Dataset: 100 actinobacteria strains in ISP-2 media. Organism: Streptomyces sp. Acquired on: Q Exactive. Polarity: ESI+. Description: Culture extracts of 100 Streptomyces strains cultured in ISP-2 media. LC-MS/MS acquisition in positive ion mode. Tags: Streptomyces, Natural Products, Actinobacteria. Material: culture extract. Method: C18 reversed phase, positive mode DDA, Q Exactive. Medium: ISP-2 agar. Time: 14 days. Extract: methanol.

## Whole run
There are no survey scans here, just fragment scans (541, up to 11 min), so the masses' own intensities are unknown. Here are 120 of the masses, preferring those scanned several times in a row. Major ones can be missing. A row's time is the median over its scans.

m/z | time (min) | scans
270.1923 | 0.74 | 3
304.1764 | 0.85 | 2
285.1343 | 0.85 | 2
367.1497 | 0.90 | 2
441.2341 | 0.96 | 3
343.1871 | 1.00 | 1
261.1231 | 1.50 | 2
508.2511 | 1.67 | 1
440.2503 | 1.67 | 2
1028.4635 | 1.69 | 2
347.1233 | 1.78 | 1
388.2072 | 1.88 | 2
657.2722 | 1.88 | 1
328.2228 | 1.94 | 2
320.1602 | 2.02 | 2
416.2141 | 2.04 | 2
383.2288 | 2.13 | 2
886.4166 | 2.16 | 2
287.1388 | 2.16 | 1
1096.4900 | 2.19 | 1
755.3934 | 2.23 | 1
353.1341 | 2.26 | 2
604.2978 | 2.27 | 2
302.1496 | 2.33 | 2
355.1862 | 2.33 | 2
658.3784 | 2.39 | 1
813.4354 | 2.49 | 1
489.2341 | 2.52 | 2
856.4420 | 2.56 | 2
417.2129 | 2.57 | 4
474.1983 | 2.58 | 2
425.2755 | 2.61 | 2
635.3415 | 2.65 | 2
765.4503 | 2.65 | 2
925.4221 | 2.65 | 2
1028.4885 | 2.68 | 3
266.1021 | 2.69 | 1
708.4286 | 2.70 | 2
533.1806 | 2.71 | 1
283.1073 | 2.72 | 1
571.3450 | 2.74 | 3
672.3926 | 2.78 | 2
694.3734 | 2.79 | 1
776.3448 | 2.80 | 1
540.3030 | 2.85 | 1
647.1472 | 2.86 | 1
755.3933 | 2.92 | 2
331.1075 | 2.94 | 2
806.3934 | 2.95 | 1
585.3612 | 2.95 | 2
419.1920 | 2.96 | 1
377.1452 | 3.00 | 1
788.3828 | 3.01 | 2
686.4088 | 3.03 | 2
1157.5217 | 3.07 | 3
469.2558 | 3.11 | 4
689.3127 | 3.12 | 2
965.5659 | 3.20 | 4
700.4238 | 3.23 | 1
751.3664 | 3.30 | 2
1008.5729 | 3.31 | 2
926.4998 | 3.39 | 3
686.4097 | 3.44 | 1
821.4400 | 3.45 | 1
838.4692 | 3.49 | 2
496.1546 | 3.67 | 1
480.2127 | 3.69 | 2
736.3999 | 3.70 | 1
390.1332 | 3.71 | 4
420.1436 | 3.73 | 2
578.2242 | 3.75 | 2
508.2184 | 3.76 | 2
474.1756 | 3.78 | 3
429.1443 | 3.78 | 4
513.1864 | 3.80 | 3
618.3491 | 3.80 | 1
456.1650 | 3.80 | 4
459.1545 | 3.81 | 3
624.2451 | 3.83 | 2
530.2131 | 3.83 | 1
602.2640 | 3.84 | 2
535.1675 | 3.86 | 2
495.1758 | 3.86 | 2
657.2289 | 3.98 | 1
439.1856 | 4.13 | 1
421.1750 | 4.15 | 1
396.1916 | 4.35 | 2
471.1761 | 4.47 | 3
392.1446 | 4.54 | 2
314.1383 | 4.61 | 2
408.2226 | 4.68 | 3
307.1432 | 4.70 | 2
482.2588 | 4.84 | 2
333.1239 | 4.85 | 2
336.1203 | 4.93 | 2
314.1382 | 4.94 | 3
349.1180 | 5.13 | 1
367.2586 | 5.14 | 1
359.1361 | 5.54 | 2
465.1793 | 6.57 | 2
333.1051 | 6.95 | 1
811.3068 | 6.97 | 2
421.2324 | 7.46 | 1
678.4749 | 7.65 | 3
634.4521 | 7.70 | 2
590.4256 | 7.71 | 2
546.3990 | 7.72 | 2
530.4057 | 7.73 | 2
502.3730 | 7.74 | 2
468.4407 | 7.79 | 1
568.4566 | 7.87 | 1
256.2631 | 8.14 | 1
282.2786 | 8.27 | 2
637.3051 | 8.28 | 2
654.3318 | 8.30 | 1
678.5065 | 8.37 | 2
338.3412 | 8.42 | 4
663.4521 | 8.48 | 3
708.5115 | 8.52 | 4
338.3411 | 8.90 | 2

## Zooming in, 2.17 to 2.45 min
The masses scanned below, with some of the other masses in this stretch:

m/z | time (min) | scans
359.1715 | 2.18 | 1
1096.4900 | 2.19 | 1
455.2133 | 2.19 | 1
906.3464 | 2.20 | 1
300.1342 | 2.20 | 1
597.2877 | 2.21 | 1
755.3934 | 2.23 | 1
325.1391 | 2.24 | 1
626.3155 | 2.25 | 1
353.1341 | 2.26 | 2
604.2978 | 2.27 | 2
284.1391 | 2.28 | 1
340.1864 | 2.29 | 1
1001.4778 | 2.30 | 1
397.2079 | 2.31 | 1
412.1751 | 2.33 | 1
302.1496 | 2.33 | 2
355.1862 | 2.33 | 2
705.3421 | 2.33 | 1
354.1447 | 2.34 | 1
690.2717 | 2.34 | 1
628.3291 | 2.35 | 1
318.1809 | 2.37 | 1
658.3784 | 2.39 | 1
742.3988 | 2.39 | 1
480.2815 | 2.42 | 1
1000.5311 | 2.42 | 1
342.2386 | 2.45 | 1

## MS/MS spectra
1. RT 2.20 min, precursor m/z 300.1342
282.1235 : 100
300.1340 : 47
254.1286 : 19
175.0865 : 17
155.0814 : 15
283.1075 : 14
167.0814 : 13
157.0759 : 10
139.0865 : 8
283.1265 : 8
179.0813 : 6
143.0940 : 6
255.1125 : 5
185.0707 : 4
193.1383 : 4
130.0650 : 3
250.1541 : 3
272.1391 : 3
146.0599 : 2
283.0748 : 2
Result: Losses from the precursor: NH3 to 283.1075, H2O to 282.1235, CH2O2 to 254.1286. Tentatively O=C1C2CC3(O)c4ccccc4NC3N2C(=O)C2CCCN12 or a related isomer (C16H17N3O3, [M+H]+). (p = 0.50).
Possible structures for C16H17N3O3 [M+H]+ (probability): 29% O=C1C2CC3(O)c4ccccc4NC3N2C(=O)C2CCCN12 | 71% something else

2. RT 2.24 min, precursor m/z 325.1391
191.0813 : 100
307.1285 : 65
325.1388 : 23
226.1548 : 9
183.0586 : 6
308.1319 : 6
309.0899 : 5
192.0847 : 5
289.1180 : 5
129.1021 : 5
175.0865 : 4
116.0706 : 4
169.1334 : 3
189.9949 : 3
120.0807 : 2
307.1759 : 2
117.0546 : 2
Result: Losses from the precursor: H2O to 307.1285. Tentatively Quinoxalinedione + 2Methyl +, Cc1cc2[nH]c(=O)c(=O)n(CC(O)C(O)C(O)CO)c2cc1C (C15H20N2O6, [M+H]+). (p = 0.57). Likely class: Diazanaphthalenes.
Possible structures for C15H20N2O6 [M+H]+ (probability): 57% Quinoxalinedione + 2Methyl +, Cc1cc2[nH]c(=O)c(=O)n(CC(O)C(O)C(O)CO)c2cc1C | 4% CC1NC(=O)c2ccccc2N(CC(O)C(O)C(O)CO)C1=O | 4% Cc1cc2[nH]c(=O)c(=O)[nH]c2c(CC(O)C(O)C(O)CO)c1C | 35% something else

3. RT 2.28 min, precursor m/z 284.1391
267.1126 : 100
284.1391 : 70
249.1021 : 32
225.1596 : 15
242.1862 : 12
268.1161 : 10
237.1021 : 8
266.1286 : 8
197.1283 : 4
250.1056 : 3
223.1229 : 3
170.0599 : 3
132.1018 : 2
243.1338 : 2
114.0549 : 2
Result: The ion is C16H18N3O2+. (p = 0.97)

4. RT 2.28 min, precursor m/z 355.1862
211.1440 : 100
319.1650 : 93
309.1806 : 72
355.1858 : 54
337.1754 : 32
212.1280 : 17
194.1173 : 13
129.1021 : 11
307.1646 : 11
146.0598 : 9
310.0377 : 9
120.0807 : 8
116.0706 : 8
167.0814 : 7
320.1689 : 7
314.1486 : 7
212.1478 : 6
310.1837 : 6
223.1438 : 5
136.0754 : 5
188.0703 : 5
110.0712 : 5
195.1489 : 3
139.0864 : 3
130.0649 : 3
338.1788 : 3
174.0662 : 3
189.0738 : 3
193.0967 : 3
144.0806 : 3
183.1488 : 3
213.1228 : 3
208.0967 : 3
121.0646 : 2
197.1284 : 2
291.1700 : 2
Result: Ion C17H27N2O6+, likely [M+H]+ of C17H26N2O6; structure open. (p = 0.84).
Possible structures for C17H26N2O6 [M+H]+ (probability): 27% CC(C)CC1C(=O)N2CCCC2C2(O)OC(C(=O)O)(C(C)C)C(=O)N12 | 73% something else

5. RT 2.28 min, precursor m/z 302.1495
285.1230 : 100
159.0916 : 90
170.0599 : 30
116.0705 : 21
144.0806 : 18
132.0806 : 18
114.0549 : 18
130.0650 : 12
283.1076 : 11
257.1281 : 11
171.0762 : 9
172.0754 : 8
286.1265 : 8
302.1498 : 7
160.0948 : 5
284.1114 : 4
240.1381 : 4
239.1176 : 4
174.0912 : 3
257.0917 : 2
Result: Level 3: C16H19N3O3 | [M+H]+ | trp-pro or isomer | C1CCC(C(=O)O)N1C(=O)C(N)Cc1c[nH]c2ccccc12. Class: Carboxylic acids and derivatives.

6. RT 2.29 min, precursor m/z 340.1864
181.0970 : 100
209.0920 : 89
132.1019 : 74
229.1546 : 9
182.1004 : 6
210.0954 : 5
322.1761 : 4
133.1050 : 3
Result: Ion C16H26N3O5+, likely [M+H]+ of C16H25N3O5; structure open. (p = 0.93).
Possible structures for C16H25N3O5 [M+H]+ (probability): 7% CCC(C)C(NC(=O)C1CCCN1C(=O)C1CCC(=O)N1)C(=O)O (in silico) | 4% CC(C)CC(NC(=O)C1CCCN1C(=O)C1CCC(=O)N1)C(=O)O (in silico) | 89% something else

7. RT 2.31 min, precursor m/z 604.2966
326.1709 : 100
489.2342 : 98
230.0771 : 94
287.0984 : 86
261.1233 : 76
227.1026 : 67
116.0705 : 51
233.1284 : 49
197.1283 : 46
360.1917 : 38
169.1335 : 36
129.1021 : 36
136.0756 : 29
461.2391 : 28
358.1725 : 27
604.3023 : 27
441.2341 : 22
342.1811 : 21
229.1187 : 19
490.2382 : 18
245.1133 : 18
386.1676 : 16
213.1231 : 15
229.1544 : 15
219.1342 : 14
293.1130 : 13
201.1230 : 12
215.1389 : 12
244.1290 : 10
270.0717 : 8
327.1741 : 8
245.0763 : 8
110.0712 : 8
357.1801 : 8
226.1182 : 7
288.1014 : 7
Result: Ion C29H42N5O9+, likely [M+H]+ of C29H41N5O9; structure open. (p = 0.76).
Possible structures for C29H41N5O9 [M+H]+ (probability): 36% beta-casochemotide-1, CC(C)C(NC(=O)C1CCCN1C(=O)C(N)Cc1ccc(O)cc1)C(=O)NC(CCC(=O)O)C(=O)N1CCCC1C(=O)O | 5% CC(C)C(NC(=O)C(CCC(=O)O)NC(=O)C(Cc1ccc(O)cc1)NC(=O)C1CCCN1)C(=O)N1CCCC1C(=O)O (in silico) | 59% something else

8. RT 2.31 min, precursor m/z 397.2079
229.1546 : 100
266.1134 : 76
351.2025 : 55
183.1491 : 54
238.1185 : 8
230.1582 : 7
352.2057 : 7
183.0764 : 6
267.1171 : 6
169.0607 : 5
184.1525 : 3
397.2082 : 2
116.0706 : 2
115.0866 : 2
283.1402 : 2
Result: Ion C18H29N4O6+, likely [M+H]+ of C18H28N4O6; structure open. (p = 0.96). Likely class: Polypeptides.
Possible structures for C18H28N4O6 [M+H]+ (probability): 18% CCC(C)C(NC(=O)C1CCCN1C(=O)CNC(=O)C1CCC(=O)N1)C(=O)O (in silico) | 5% CC(C)CC(NC(=O)C1CCCN1C(=O)CNC(=O)C1CCC(=O)N1)C(=O)O (in silico) | 77% something else

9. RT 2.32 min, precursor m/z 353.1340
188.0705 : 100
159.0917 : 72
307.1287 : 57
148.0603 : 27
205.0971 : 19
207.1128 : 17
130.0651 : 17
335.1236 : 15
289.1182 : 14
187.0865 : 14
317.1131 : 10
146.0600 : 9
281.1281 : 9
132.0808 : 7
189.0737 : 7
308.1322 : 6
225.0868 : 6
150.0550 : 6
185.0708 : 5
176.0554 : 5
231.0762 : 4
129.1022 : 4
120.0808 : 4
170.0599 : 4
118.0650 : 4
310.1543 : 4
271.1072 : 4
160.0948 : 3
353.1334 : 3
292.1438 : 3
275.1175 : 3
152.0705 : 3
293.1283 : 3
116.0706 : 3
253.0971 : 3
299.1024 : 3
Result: Ion C16H21N2O7+, likely [M+H]+ of C16H20N2O7; structure open. (p = 0.99). Likely class: Carboxylic acids and derivatives.
Possible structures for C16H20N2O7 [M+H]+ (probability): 10% O=C(O)C(Cc1c[nH]c2ccccc12)NC(=O)C(O)C(O)C(O)CO (in silico) | 90% something else

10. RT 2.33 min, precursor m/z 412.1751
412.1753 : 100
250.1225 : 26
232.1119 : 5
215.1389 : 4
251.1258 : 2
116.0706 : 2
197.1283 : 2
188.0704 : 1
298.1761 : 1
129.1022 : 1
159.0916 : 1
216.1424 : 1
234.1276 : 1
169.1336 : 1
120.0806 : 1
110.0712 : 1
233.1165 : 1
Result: Losses from the precursor: C6H10O5 to 250.1225, C6H12O6 to 232.1119. By mass alone: 116.0706 C5H10NO2+.

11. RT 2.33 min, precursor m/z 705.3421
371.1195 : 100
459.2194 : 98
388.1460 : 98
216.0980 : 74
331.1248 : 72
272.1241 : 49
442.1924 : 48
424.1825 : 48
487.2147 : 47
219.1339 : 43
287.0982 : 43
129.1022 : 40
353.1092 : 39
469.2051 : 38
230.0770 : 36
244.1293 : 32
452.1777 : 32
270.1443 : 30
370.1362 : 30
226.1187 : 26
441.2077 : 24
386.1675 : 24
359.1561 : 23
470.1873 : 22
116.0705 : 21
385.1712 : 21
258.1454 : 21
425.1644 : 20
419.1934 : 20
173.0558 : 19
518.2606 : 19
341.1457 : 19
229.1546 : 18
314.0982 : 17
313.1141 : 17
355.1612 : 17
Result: By mass alone: 173.0558 C6H9N2O4+, 116.0705 C5H10NO2+.

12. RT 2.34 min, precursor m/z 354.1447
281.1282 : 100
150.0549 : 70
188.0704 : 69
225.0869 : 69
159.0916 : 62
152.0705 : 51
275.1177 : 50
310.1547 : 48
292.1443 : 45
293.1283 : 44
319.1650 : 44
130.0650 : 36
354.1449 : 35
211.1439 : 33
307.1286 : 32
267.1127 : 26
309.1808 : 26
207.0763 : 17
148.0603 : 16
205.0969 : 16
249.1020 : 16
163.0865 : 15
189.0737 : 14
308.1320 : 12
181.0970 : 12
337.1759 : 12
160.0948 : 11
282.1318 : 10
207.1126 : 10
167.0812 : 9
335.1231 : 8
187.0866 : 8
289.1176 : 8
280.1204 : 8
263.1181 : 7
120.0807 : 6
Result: Losses from the precursor: CO2 to 310.1547. Tentatively Cc1ncc(CO)c(C2NC(C(=O)O)Cc3c2[nH]c2ccccc32)c1O or a related isomer (C19H19N3O4, [M+H]+). (p = 0.50).
Possible structures for C19H19N3O4 [M+H]+ (probability): 40% Cc1ncc(CO)c(C2NC(C(=O)O)Cc3c2[nH]c2ccccc32)c1O | 5% Cc1ncc(CO)c(C=NC(Cc2c[nH]c3ccccc23)C(=O)O)c1O | 4% O=C(O)C1=CC(=CC=NC(Cc2c[nH]c3ccccc23)C(=O)O)CCN1 | 51% something else

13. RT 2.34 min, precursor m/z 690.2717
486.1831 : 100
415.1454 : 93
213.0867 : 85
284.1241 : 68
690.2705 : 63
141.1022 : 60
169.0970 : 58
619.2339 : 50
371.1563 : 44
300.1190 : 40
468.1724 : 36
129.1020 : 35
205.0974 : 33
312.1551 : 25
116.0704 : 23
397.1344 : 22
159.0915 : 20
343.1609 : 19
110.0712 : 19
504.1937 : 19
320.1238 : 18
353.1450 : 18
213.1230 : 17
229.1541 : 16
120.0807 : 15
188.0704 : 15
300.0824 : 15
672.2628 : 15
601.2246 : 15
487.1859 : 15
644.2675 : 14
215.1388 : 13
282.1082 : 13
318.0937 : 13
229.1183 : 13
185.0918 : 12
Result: Losses from the precursor: H2O to 672.2628, CH2O2 to 644.2675. By mass alone: 159.0915 C10H11N2+, 120.0807 C8H10N+, 116.0704 C5H10NO2+, 110.0712 C5H8N3+. Tentative formulas, best first: C29H44N3O16+ 0.46.

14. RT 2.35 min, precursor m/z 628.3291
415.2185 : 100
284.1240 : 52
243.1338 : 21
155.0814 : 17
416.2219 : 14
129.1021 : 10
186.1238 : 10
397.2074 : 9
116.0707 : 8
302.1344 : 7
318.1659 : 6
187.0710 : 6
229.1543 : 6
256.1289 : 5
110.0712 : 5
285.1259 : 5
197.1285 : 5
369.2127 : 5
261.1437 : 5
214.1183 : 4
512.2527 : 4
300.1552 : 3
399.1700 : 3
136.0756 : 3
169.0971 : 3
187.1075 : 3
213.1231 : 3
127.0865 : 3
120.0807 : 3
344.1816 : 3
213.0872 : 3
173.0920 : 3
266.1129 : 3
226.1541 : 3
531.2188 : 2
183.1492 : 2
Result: Ion C27H46N7O10+, likely [M+H]+ of C27H45N7O10; structure open. (p = 0.96).
Possible structures for C27H45N7O10 [M+H]+ (probability): 8% CCC(C)C(NC(=O)C(CCC(=O)O)NC(=O)CNC(=O)C1CCCN1C(=O)C(NC(=O)C(N)CC(N)=O)C(C)C)C(=O)O (in silico) | 3% CC(C)CC(NC(=O)C(CCC(=O)O)NC(=O)CNC(=O)C1CCCN1C(=O)C(NC(=O)C(N)CC(N)=O)C(C)C)C(=O)O (in silico) | 89% something else

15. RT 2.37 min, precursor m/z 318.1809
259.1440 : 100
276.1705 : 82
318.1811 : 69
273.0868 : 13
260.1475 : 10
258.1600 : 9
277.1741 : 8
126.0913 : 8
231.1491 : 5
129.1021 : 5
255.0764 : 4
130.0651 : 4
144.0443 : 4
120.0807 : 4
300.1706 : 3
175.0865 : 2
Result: Ion C17H24N3O3+, likely [M+H]+ of C17H23N3O3; structure open. (p = 0.98). Likely class: Carboxylic acids and derivatives.
Possible structures for C17H23N3O3 [M+H]+ (probability): 17% CC(=O)NCCCCC1NC(=O)C(Cc2ccccc2)NC1=O (in silico) | 83% something else

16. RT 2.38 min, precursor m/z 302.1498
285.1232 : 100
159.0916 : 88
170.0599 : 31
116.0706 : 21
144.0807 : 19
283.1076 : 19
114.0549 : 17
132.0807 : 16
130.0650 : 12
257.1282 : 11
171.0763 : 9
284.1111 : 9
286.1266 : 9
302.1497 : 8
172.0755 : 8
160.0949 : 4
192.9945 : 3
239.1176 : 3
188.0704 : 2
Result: Level 3: C16H19N3O3 | [M+H]+ | trp-pro or isomer | NC(Cc1c[nH]c2ccccc12)C(=O)N1CCCC1C(=O)O. Compound class: Organic acids and derivatives > Carboxylic acids and derivatives.

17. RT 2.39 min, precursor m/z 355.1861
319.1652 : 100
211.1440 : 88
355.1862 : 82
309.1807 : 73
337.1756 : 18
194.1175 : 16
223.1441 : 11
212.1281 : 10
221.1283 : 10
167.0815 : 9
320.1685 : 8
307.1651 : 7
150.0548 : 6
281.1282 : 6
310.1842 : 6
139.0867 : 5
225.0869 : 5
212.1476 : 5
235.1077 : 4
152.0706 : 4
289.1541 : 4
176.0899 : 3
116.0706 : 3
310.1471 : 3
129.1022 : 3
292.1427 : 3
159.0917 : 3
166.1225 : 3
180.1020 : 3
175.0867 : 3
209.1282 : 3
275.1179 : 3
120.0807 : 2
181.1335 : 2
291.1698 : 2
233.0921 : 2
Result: Losses from the precursor: H2O to 337.1756, 2 H2O to 319.1652, CH2O2 to 309.1807, C5H8O4 to 223.1441. Tentatively CC(C)CC1C(=O)N2CCCC2C2(O)OC(C(=O)O)(C(C)C)C(=O)N12 or a related isomer (C17H26N2O6, [M+H]+). (p = 0.50).
Possible structures for C17H26N2O6 [M+H]+ (probability): 27% CC(C)CC1C(=O)N2CCCC2C2(O)OC(C(=O)O)(C(C)C)C(=O)N12 | 73% something else

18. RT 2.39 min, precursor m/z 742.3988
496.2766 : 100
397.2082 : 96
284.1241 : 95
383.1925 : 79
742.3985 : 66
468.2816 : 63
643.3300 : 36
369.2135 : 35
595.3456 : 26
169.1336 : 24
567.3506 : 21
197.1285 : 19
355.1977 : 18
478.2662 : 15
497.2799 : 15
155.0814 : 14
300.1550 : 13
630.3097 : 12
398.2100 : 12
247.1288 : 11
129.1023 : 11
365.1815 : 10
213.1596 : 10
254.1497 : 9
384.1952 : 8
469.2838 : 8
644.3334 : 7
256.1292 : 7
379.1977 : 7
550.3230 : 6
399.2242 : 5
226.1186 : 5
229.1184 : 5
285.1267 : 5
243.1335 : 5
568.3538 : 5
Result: Tentatively CCC(C)C(NC(=O)C(CCC(=O)O)NC(=O)CNC(=O)C1CCCN1C(=O)C(N)C(C)C)C(=O)NC(C(=O)NC(CCC(=O)O)C(=O)O)C(C)C or a related isomer (C33H55N7O12, [M+H]+). (p = 0.52)

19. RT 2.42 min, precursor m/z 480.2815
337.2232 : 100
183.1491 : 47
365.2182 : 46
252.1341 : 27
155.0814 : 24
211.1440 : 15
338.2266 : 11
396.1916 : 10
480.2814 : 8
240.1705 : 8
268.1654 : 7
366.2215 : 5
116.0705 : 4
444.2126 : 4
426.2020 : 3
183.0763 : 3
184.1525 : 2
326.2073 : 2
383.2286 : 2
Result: Tentatively CCC(C)C(NC(=O)C1CCCN1C(=O)CNC(=O)C1CCCN1)C(=O)N1CCCC1C(=O)O or a related isomer (C23H37N5O6, [M+H]+). (p = 0.52). Likely class: Polypeptides.
Possible structures for C23H37N5O6 [M+H]+ (probability): 41% CCC(C)C(NC(=O)C1CCCN1C(=O)CNC(=O)C1CCCN1)C(=O)N1CCCC1C(=O)O | 4% CC(C)CC(NC(=O)C1CCCN1C(=O)CNC(=O)C1CCCN1)C(=O)N1CCCC1C(=O)O (in silico) | 55% something else

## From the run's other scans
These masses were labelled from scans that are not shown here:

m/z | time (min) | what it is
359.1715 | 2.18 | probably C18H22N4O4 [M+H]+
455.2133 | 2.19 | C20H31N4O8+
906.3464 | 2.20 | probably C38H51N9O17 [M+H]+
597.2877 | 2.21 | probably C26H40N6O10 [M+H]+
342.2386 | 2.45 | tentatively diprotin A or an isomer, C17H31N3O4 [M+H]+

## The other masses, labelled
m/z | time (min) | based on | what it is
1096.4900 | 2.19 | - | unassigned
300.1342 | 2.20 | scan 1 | tentatively O=C1C2CC3(O)c4ccccc4NC3N2C(=O)C2CCCN12 or an isomer, C16H17N3O3 [M+H]+
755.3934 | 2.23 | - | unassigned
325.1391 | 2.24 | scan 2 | tentatively Quinoxalinedione + 2Methyl +, C15H20N2O6 [M+H]+
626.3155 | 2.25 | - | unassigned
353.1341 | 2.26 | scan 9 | probably C16H20N2O7 [M+H]+
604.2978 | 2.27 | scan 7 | probably C29H41N5O9 [M+H]+
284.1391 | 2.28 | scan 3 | C16H18N3O2+
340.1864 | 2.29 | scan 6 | probably C16H25N3O5 [M+H]+
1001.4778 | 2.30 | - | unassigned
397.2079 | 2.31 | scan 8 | probably C18H28N4O6 [M+H]+
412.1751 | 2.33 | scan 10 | unassigned
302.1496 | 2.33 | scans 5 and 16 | tentatively trp-pro or an isomer, C16H19N3O3 [M+H]+
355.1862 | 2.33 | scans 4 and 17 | tentatively CC(C)CC1C(=O)N2CCCC2C2(O)OC(C(=O)O)(C(C)C)C(=O)N12 or an isomer, C17H26N2O6 [M+H]+
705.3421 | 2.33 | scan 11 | unassigned
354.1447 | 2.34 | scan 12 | tentatively Cc1ncc(CO)c(C2NC(C(=O)O)Cc3c2[nH]c2ccccc32)c1O or an isomer, C19H19N3O4 [M+H]+
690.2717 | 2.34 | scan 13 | unassigned
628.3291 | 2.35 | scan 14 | probably C27H45N7O10 [M+H]+
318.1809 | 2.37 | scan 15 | probably C17H23N3O3 [M+H]+
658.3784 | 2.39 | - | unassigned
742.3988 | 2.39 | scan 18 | tentatively CCC(C)C(NC(=O)C(CCC(=O)O)NC(=O)CNC(=O)C1CCCN1C(=O)C(N)C(C)C)C(=O)NC(C(=O)NC(CCC(=O)O)C(=O)O)C(C)C or an isomer, C33H55N7O12 [M+H]+
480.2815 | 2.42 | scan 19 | tentatively CCC(C)C(NC(=O)C1CCCN1C(=O)CNC(=O)C1CCCN1)C(=O)N1CCCC1C(=O)O or an isomer, C23H37N5O6 [M+H]+
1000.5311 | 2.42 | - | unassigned